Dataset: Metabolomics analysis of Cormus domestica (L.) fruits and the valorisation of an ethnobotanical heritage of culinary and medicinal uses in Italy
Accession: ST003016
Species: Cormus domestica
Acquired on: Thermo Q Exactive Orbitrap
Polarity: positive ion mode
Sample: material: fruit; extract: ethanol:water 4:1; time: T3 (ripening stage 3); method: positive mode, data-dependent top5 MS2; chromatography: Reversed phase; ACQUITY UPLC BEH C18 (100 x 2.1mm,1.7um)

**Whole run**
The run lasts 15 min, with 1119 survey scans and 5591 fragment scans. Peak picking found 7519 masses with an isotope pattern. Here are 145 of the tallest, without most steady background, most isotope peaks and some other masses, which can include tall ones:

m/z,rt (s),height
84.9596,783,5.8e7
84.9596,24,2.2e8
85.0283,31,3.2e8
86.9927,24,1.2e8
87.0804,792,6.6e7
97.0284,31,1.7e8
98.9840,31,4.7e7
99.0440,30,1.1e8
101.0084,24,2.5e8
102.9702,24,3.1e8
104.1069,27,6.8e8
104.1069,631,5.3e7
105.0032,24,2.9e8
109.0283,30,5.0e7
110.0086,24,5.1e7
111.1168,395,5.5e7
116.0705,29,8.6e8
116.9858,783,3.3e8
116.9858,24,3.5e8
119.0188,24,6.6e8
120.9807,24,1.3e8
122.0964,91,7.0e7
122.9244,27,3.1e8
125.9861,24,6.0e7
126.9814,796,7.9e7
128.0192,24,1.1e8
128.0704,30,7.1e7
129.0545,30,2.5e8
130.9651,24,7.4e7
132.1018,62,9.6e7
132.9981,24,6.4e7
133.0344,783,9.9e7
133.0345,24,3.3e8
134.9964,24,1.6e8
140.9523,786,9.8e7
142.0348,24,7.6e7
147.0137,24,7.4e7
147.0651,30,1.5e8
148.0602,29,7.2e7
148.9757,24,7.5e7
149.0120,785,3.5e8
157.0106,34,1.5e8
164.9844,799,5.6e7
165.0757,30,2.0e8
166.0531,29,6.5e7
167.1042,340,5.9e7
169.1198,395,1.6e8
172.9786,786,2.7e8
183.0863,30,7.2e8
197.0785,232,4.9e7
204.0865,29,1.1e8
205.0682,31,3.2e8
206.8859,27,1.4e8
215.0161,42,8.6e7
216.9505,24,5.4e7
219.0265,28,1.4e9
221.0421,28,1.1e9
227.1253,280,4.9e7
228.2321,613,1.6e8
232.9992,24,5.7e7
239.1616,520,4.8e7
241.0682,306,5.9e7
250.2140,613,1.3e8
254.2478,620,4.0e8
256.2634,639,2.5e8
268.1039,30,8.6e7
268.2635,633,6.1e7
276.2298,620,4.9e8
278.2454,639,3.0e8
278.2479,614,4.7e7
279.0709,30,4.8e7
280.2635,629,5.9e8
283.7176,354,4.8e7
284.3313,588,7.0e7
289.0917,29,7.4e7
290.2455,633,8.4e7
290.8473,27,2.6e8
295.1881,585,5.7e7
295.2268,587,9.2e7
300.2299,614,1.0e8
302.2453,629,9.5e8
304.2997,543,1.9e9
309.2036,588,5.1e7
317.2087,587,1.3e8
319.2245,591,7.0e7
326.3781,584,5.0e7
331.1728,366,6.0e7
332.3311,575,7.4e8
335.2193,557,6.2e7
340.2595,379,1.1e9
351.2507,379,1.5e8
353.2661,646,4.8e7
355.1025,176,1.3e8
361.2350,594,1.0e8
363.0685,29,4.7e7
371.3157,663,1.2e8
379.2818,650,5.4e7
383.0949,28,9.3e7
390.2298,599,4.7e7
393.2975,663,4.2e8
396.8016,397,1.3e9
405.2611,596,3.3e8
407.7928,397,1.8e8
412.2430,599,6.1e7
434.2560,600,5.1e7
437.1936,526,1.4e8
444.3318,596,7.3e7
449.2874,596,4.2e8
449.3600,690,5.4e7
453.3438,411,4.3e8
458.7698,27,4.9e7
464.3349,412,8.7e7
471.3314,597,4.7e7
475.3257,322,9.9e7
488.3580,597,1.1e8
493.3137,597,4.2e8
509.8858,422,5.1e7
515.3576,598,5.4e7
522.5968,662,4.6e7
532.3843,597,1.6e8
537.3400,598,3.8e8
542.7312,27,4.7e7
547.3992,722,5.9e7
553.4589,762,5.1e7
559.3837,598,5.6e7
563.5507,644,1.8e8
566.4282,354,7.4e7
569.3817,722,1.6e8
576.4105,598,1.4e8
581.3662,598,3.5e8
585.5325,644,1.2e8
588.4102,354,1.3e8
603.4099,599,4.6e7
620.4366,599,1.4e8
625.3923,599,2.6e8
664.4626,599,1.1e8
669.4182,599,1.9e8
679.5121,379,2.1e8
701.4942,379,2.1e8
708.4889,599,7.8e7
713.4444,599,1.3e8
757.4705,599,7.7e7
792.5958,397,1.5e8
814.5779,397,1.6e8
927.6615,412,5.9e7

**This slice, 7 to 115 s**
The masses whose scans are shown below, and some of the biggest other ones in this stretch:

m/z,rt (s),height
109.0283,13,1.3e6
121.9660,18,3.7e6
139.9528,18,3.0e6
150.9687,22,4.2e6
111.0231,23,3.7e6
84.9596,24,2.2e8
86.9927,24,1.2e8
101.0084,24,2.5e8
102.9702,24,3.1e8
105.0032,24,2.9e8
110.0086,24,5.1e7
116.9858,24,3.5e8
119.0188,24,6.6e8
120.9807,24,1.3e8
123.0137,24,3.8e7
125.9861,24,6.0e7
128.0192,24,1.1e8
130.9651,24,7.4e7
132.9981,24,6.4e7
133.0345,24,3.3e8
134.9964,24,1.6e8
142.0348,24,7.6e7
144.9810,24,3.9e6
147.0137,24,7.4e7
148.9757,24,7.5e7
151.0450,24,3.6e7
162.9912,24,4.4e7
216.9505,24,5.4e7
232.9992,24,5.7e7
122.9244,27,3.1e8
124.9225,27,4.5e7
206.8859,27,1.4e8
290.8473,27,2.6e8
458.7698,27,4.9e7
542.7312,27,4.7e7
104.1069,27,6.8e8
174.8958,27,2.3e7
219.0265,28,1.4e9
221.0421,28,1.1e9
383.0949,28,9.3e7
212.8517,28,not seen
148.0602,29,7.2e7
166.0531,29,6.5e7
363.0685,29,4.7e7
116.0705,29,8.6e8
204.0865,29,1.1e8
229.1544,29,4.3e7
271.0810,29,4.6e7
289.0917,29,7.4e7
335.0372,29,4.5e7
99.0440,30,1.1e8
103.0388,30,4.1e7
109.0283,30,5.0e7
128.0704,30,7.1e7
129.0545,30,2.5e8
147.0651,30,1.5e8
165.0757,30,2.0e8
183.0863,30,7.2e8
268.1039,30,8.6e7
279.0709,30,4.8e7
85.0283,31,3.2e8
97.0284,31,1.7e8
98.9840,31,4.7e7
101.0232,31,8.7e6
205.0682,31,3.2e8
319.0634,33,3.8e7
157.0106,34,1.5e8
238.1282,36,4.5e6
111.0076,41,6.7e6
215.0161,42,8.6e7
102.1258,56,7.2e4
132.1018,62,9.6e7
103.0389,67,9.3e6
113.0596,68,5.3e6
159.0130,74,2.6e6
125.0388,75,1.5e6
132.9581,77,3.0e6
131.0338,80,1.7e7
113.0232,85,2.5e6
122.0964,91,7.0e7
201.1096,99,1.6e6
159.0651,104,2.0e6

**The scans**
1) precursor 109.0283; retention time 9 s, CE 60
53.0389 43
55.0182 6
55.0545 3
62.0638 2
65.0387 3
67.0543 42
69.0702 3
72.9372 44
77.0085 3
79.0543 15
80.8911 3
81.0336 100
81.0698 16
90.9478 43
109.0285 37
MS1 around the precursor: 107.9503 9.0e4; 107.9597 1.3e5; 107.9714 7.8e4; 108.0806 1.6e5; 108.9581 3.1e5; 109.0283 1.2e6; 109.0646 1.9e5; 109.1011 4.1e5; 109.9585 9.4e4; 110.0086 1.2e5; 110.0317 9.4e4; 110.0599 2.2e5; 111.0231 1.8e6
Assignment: The ion is C6H5O2+.

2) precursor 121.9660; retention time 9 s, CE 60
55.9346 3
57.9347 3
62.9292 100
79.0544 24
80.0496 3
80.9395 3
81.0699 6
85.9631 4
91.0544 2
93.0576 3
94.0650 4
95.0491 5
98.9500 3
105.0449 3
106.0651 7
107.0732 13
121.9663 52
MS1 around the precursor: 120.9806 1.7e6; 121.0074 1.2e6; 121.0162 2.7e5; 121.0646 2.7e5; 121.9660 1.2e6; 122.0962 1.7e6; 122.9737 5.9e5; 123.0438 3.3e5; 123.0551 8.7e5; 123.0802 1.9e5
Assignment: Reads as inorganic or metal-containing ion. The spectrum may be mixed.

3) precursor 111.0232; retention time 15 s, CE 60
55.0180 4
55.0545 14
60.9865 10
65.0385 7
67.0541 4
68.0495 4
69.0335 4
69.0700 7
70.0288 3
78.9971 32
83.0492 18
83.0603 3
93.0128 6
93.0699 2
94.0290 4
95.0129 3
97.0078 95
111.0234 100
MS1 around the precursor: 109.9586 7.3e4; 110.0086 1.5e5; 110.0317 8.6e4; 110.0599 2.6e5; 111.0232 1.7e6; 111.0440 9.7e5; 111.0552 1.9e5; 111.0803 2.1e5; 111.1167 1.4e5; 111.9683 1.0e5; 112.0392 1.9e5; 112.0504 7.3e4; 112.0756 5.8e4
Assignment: Neutral losses: CH4O to 78.9971. Formula: undetermined. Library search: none.

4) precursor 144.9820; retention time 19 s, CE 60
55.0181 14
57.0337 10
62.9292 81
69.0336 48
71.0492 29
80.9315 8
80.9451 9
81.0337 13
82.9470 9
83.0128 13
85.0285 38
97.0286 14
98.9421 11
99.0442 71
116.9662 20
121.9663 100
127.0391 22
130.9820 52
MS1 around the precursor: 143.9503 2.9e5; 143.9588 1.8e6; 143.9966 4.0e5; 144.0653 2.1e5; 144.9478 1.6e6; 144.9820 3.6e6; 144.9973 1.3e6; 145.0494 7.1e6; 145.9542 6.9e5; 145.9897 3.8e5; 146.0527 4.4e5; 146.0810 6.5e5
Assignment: Reads as inorganic or metal-containing ion. This scan alone may not settle the call. The spectrum may be mixed.

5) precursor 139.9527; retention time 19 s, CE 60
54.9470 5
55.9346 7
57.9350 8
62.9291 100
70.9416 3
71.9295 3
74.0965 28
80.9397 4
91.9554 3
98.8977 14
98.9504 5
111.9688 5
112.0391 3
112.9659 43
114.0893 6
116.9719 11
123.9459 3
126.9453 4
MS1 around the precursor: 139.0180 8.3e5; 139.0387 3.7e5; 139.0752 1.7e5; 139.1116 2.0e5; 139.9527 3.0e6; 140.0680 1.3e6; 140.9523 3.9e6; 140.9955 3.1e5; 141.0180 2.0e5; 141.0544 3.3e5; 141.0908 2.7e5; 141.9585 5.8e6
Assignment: Reads as inorganic or metal-containing ion.

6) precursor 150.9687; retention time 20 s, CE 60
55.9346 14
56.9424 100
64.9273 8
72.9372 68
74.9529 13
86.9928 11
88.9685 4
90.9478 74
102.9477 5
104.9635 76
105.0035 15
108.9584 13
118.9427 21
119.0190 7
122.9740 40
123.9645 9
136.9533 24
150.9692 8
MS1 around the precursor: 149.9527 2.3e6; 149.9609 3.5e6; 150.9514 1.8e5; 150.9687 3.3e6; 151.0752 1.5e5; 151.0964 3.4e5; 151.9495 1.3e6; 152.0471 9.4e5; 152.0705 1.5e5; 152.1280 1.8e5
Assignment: Reads as inorganic or metal-containing ion.

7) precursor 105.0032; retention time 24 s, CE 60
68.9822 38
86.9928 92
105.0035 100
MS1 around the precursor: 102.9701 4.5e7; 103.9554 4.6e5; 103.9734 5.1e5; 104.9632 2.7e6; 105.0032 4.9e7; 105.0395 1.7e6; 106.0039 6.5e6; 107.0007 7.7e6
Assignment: Probably not a sample metabolite as such: magnesium adduct ion, MgCH5O4+.

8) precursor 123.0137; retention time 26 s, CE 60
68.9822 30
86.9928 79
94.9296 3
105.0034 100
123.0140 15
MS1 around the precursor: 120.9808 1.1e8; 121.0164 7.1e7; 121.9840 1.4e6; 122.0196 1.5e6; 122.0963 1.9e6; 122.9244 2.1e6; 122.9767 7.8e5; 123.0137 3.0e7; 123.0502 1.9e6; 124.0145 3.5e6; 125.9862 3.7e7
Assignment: Probably not a sample metabolite as such: magnesium adduct ion, MgCH7O5+.

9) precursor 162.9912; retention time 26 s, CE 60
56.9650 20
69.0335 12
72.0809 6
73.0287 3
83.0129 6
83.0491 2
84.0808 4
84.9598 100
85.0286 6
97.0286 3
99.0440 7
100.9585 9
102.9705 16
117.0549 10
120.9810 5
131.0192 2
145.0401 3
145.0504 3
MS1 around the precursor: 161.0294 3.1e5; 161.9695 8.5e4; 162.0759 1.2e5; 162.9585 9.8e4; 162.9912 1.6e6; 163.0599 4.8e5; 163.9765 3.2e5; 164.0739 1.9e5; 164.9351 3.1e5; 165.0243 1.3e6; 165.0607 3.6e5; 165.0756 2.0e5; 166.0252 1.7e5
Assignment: Reads as inorganic or metal-containing ion.

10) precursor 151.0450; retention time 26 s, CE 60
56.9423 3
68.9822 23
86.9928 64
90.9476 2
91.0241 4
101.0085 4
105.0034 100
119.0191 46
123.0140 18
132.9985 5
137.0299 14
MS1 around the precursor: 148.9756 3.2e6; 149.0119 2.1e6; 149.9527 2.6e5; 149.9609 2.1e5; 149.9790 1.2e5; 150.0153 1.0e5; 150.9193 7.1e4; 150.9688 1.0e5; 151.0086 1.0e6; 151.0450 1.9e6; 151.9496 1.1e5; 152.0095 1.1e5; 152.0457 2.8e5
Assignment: Neutral losses: C2H4 to 123.0140, CH4O to 119.0191, C2H6O to 105.0034. Formula: undetermined. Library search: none.

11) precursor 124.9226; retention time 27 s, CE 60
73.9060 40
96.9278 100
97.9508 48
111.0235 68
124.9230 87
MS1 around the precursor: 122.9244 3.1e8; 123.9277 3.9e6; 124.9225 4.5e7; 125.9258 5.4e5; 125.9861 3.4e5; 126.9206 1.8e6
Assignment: Reads as inorganic or metal-containing ion.

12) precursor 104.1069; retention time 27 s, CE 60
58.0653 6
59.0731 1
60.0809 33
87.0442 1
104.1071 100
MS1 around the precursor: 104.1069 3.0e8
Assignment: [M]+ of C5H14NO; a weak lead is Choline, C[N+](C)(C)CCO or something close to it. Likely class: Organonitrogen compounds.
Candidates for C5H14NO [M]+, with the chance of each: Choline, C[N+](C)(C)CCO: 0.47; none of these: 0.53
Peak assignments: 104.1071 = precursor; 60.0809 = C3H10N+ (loss of C2H4O); 58.0653 = C3H8N+ (loss of C2H6O)

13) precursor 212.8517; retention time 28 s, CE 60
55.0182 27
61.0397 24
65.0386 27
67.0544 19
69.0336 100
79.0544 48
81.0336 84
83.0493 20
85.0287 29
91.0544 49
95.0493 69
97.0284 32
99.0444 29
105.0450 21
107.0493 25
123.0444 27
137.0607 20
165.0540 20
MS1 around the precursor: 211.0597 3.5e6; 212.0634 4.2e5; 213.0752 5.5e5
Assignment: Formula: undetermined. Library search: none.

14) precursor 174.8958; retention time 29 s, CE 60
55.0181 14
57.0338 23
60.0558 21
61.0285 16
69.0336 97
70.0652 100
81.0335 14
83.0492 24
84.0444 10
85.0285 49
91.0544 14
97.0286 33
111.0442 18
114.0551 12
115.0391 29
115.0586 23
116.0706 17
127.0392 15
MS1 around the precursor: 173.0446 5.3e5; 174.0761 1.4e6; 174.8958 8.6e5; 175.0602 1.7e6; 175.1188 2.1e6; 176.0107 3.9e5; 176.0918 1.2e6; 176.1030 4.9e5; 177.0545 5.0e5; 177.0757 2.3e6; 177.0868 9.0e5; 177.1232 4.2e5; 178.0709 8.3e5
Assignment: Formula: undetermined. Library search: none. The spectrum may be mixed.

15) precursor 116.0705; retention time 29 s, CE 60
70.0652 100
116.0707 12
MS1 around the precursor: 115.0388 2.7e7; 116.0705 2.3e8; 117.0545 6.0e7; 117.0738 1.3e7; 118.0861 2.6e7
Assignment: Ion C5H10NO2+, likely [M+H]+ of C5H9NO2; structure open. Likely class: Carboxylic acids and derivatives. This scan alone may not settle the call.
Candidates for C5H9NO2 [M+H]+, with the chance of each: Proline, O=C(O)C1CCCN1: 0.31; none of these: 0.69
Peak assignments: 116.0707 = precursor; 70.0652 = C4H8N+ (loss of CH2O2)

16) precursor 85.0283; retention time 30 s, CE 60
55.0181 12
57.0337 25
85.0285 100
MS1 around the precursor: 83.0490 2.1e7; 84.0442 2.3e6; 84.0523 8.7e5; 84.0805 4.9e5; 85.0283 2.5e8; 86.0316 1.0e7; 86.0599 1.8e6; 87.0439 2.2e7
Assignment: The ion is C4H5O2+. Possibly formed in the source.
Peak assignments: 85.0285 = precursor; 57.0337 = C3H5O+ (loss of CO); 55.0181 = C3H3O+ (loss of CH2O)

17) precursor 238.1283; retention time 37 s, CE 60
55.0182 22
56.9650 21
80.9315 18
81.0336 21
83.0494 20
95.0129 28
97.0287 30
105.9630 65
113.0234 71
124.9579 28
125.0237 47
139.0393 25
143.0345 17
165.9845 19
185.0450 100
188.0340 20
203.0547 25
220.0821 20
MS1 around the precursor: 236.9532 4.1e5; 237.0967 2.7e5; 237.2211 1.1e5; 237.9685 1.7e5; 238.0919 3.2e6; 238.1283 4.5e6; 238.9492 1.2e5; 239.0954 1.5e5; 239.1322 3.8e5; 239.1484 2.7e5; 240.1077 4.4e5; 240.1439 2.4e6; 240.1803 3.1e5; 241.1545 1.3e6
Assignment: Ion formula probably C9H20NO6+. Another ion of the same compound would help confirm this. Some main peaks are unassigned, so the spectrum may be mixed.

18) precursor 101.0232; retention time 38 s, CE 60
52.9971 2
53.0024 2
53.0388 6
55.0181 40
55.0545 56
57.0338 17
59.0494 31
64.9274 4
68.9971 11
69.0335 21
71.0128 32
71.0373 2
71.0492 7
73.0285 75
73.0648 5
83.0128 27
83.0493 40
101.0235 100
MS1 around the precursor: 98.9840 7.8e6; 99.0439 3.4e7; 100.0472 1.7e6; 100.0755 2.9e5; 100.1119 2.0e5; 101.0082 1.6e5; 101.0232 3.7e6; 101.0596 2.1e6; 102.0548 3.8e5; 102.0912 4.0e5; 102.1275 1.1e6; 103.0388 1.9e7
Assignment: Ion C4H5O3+, likely [M+H]+ of C4H4O3; structure open.
Peak assignments: 101.0235 = precursor; 83.0128 = C4H3O2+ (loss of H2O); 73.0285 = C3H5O2+ (loss of CO); 71.0128 = C3H3O2+ (loss of CH2O); 68.9971 = C3HO2+ (loss of CH4O); 57.0338 = C3H5O+ (loss of CO2); 55.0181 = C3H3O+ (loss of CH2O2)

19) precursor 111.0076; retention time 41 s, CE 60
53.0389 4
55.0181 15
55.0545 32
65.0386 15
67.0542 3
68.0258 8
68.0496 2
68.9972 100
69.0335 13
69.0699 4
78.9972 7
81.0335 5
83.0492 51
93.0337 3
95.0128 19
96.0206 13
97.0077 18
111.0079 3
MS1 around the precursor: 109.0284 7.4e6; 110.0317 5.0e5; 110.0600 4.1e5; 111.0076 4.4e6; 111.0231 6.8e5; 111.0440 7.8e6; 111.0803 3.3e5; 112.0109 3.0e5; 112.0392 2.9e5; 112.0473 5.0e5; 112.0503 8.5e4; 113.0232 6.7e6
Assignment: The ion is C5H3O3+. Possibly formed in the source. The spectrum may be mixed.

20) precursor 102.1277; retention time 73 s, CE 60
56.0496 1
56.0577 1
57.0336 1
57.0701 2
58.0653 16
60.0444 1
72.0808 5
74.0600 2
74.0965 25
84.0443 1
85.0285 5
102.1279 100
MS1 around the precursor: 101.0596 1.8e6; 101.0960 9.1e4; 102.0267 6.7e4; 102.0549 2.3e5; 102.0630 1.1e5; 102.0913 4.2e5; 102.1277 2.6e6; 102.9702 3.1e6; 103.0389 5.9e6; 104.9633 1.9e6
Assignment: Tentatively Triethylamine, CCN(CC)CC (C6H15N, [M+H]+). Likely class: Organonitrogen compounds.
Candidates for C6H15N [M+H]+, with the chance of each: Triethylamine, CCN(CC)CC: 0.62; none of these: 0.38
Peak assignments: 102.1279 = precursor; 74.0965 = C4H12N+ (loss of C2H4); 72.0808 = C4H10N+ (loss of C2H6); 58.0653 = C3H8N+ (loss of C3H8); 57.0701 = C4H9+ (loss of C2H7N)

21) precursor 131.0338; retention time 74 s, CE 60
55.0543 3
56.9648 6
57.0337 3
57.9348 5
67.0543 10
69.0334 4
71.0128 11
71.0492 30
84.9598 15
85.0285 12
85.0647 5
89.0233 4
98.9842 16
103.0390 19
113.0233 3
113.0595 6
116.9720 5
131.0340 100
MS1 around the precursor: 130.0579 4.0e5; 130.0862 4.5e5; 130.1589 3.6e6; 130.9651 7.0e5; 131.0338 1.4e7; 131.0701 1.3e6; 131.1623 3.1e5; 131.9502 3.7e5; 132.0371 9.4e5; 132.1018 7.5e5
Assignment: Ion C5H7O4+, likely [M+H]+ of C5H6O4; structure open.
Candidates for C5H6O4 [M+H]+, with the chance of each: 3-hydroxy-4-methoxy-2H-furan-5-one, COC1=C(O)COC1=O: 0.06; dioxepane-3,7-dione, O=C1CCCC(=O)OO1: 0.06; none of these: 0.88
Peak assignments: 131.0340 = precursor; 113.0233 = C5H5O3+ (loss of H2O); 103.0390 = C4H7O3+ (loss of CO); 89.0233 = C3H5O3+ (loss of C2H2O); 85.0285 = C4H5O2+ (loss of CH2O2); 71.0128 = C3H3O2+ (loss of C2H4O2); 69.0334 = C4H5O+ (loss of CH2O3); 57.0337 = C3H5O+ (loss of C2H2O3)

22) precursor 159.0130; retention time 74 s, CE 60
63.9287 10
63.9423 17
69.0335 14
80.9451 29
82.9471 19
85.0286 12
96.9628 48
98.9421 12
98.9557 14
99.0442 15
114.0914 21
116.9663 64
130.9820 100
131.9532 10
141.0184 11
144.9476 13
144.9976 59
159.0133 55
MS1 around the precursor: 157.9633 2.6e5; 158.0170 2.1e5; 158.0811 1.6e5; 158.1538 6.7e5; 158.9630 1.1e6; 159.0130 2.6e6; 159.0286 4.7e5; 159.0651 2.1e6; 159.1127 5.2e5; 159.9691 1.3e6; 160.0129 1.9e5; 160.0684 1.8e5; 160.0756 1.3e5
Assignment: Reads as inorganic or metal-containing ion. The spectrum may be mixed.

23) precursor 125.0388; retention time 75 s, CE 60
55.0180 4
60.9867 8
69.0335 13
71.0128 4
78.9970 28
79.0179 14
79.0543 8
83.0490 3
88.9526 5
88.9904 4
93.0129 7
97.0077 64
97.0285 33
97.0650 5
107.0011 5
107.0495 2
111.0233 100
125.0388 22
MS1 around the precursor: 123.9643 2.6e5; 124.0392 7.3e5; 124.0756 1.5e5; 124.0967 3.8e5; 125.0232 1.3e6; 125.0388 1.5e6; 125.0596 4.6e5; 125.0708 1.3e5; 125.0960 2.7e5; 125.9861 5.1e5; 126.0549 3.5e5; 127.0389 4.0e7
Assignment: Probably not a sample metabolite as such: aluminium adduct ion, AlC2H10O4+. The spectrum may be mixed.

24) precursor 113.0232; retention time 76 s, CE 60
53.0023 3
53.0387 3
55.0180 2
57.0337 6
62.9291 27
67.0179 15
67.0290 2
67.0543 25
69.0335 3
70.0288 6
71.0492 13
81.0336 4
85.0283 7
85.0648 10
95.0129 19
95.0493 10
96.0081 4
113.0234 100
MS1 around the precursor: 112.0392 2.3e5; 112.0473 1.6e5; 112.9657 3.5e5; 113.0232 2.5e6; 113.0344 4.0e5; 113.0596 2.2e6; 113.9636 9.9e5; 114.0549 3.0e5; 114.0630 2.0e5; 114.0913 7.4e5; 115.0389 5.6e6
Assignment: Ion C5H5O3+, likely [M+H]+ of C5H4O3; structure open. The spectrum may be mixed.

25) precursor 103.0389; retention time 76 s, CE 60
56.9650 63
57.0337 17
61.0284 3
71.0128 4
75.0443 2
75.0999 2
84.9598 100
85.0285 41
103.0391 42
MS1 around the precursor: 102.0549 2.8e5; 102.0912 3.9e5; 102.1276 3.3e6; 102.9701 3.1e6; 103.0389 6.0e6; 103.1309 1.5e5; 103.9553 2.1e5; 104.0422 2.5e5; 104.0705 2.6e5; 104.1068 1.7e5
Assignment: Ion C4H7O3+, likely [M+H]+ of C4H6O3; structure open. Some main peaks are unassigned, so the spectrum may be mixed.

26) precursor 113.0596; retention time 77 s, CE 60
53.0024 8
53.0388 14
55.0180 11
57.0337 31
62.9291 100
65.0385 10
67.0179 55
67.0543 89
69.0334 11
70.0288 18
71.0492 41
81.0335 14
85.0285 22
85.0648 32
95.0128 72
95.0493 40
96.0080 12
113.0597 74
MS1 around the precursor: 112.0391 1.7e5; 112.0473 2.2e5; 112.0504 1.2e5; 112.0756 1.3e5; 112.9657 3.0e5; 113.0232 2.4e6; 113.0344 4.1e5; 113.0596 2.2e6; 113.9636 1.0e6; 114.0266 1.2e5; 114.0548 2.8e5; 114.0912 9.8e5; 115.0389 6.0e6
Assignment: Ion C6H9O2+, likely [M+H]+ of C6H8O2; structure open. The spectrum may be mixed.
Peak assignments: 113.0597 = precursor; 95.0493 = C6H7O+ (loss of H2O); 85.0648 = C5H9O+ (loss of CO); 85.0285 = C4H5O2+ (loss of C2H4); 81.0335 = C5H5O+ (loss of CH4O); 71.0492 = C4H7O+ (loss of C2H2O); 69.0334 = C4H5O+ (loss of C2H4O); 67.0543 = C5H7+ (loss of CH2O2); 67.0179 = C4H3O+ (loss of C2H6O); 65.0385 = C5H5+ (loss of CH4O2); 57.0337 = C3H5O+ (loss of C3H4O); 55.0180 = C3H3O+ (loss of C3H6O); 53.0388 = C4H5+ (loss of C2H4O2); 53.0024 = C3HO+ (loss of C3H8O)

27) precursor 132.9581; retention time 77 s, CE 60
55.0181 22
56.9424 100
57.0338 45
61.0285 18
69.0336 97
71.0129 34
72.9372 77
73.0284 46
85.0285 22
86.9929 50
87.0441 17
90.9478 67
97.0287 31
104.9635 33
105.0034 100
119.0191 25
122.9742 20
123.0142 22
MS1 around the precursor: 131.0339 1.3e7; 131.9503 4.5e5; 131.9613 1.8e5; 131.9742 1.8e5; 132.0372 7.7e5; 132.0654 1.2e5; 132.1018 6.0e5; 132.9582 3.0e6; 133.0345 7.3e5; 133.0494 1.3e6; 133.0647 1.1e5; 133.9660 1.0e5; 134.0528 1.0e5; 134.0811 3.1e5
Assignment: Probably not a sample metabolite as such: iron adduct ion, FeC2H5O3+.

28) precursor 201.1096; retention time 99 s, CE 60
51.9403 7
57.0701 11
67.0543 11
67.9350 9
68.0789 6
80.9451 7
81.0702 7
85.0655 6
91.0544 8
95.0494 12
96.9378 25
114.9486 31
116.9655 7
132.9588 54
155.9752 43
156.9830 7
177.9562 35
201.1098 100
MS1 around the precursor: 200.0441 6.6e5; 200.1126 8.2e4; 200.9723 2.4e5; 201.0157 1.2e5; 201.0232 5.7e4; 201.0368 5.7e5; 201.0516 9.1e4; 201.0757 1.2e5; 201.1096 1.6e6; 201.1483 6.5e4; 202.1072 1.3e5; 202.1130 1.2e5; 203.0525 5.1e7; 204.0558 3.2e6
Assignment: Ion formula probably C8H18NaO4+. Some main peaks are unassigned, so the spectrum may be mixed.

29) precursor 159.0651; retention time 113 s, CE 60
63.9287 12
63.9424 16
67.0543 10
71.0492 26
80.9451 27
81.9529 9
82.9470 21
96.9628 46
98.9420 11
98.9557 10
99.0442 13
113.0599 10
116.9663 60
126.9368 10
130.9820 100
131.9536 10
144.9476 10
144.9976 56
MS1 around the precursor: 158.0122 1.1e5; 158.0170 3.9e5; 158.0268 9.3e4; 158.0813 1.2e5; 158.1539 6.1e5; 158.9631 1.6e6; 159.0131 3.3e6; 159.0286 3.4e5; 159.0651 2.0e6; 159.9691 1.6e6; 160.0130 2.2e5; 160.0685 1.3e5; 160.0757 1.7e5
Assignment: Ion formula probably C7H11O4+. Some main peaks are unassigned, so the spectrum may be mixed. The spectrum may be mixed.

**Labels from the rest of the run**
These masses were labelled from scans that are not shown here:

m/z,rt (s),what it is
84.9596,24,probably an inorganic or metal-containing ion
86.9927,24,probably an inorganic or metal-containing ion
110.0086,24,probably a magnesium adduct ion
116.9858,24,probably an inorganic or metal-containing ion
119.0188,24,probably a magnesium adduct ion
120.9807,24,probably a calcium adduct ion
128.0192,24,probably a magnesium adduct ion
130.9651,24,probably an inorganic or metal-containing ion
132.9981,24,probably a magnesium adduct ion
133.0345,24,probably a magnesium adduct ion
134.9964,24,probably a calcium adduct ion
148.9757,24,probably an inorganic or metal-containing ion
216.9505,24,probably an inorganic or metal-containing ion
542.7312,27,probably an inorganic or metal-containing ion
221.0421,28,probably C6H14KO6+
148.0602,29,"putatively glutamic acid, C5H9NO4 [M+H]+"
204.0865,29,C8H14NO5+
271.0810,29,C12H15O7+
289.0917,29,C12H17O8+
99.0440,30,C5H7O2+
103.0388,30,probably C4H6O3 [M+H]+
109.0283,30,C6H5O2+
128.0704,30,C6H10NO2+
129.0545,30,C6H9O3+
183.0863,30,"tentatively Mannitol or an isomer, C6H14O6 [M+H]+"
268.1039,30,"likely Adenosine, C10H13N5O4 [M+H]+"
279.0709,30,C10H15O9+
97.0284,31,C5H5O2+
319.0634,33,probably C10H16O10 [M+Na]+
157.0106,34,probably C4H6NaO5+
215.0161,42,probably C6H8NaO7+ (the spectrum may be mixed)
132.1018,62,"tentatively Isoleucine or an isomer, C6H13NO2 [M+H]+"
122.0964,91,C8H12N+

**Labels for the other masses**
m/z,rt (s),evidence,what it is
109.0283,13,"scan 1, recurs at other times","probably C6H5O2+ (perhaps background, or a peak's tail)"
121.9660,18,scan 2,probably an inorganic or metal-containing ion
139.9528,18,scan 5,probably an inorganic or metal-containing ion
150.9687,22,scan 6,probably an inorganic or metal-containing ion
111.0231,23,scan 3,unassigned
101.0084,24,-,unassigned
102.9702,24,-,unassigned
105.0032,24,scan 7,probably a magnesium adduct ion
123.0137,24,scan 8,probably a magnesium adduct ion
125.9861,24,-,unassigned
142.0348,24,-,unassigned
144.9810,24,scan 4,probably an inorganic or metal-containing ion
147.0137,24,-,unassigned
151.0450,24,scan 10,unassigned
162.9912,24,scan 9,probably an inorganic or metal-containing ion
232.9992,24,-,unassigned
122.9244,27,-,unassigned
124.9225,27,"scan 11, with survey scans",probably an isotope peak of 122.9244
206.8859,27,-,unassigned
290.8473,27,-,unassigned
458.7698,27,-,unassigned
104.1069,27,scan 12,"tentatively Choline or an isomer, C5H14NO [M]+"
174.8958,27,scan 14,unassigned
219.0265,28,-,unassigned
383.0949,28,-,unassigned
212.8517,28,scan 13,unassigned
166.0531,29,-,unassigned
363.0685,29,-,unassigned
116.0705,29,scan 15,probably C5H9NO2 [M+H]+
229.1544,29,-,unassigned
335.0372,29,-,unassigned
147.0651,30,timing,probably [M+H-2H2O]+ of the molecule that gives 183.0863 (tentatively Mannitol or an isomer)
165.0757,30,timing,probably [M+H-H2O]+ of the molecule that gives 183.0863 (tentatively Mannitol or an isomer)
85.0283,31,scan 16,C4H5O2+
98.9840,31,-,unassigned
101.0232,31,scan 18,probably C4H4O3 [M+H]+
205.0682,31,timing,probably [M+Na]+ of the molecule that gives 183.0863 (tentatively Mannitol or an isomer)
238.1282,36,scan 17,tentatively C9H20NO6+ (the spectrum may be mixed)
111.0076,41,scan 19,probably C5H3O3+ (the spectrum may be mixed)
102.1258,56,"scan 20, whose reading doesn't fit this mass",unassigned
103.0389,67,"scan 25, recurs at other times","probably C4H6O3 [M+H]+ (the spectrum may be mixed) (perhaps background, or a peak's tail)"
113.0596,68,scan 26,probably C6H8O2 [M+H]+ (the spectrum may be mixed)
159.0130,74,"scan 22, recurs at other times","probably an inorganic or metal-containing ion (perhaps background, or a peak's tail)"
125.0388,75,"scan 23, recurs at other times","probably an aluminium adduct ion (perhaps background, or a peak's tail)"
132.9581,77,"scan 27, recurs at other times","probably an iron adduct ion (perhaps background, or a peak's tail)"
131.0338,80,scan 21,probably C5H6O4 [M+H]+
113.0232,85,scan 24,probably C5H4O3 [M+H]+ (the spectrum may be mixed)
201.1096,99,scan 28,tentatively C8H18NaO4+ (the spectrum may be mixed)
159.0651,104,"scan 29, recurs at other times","tentatively C7H11O4+ (the spectrum may be mixed) (perhaps background, or a peak's tail)"

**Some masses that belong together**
- At 30 s, 4 masses probably come from one molecule, tentatively Mannitol or an isomer (C6H14O6): 183.0863 [M+H]+, 205.0682 [M+Na]+, 165.0757 [M+H-H2O]+ and 147.0651 [M+H-2H2O]+.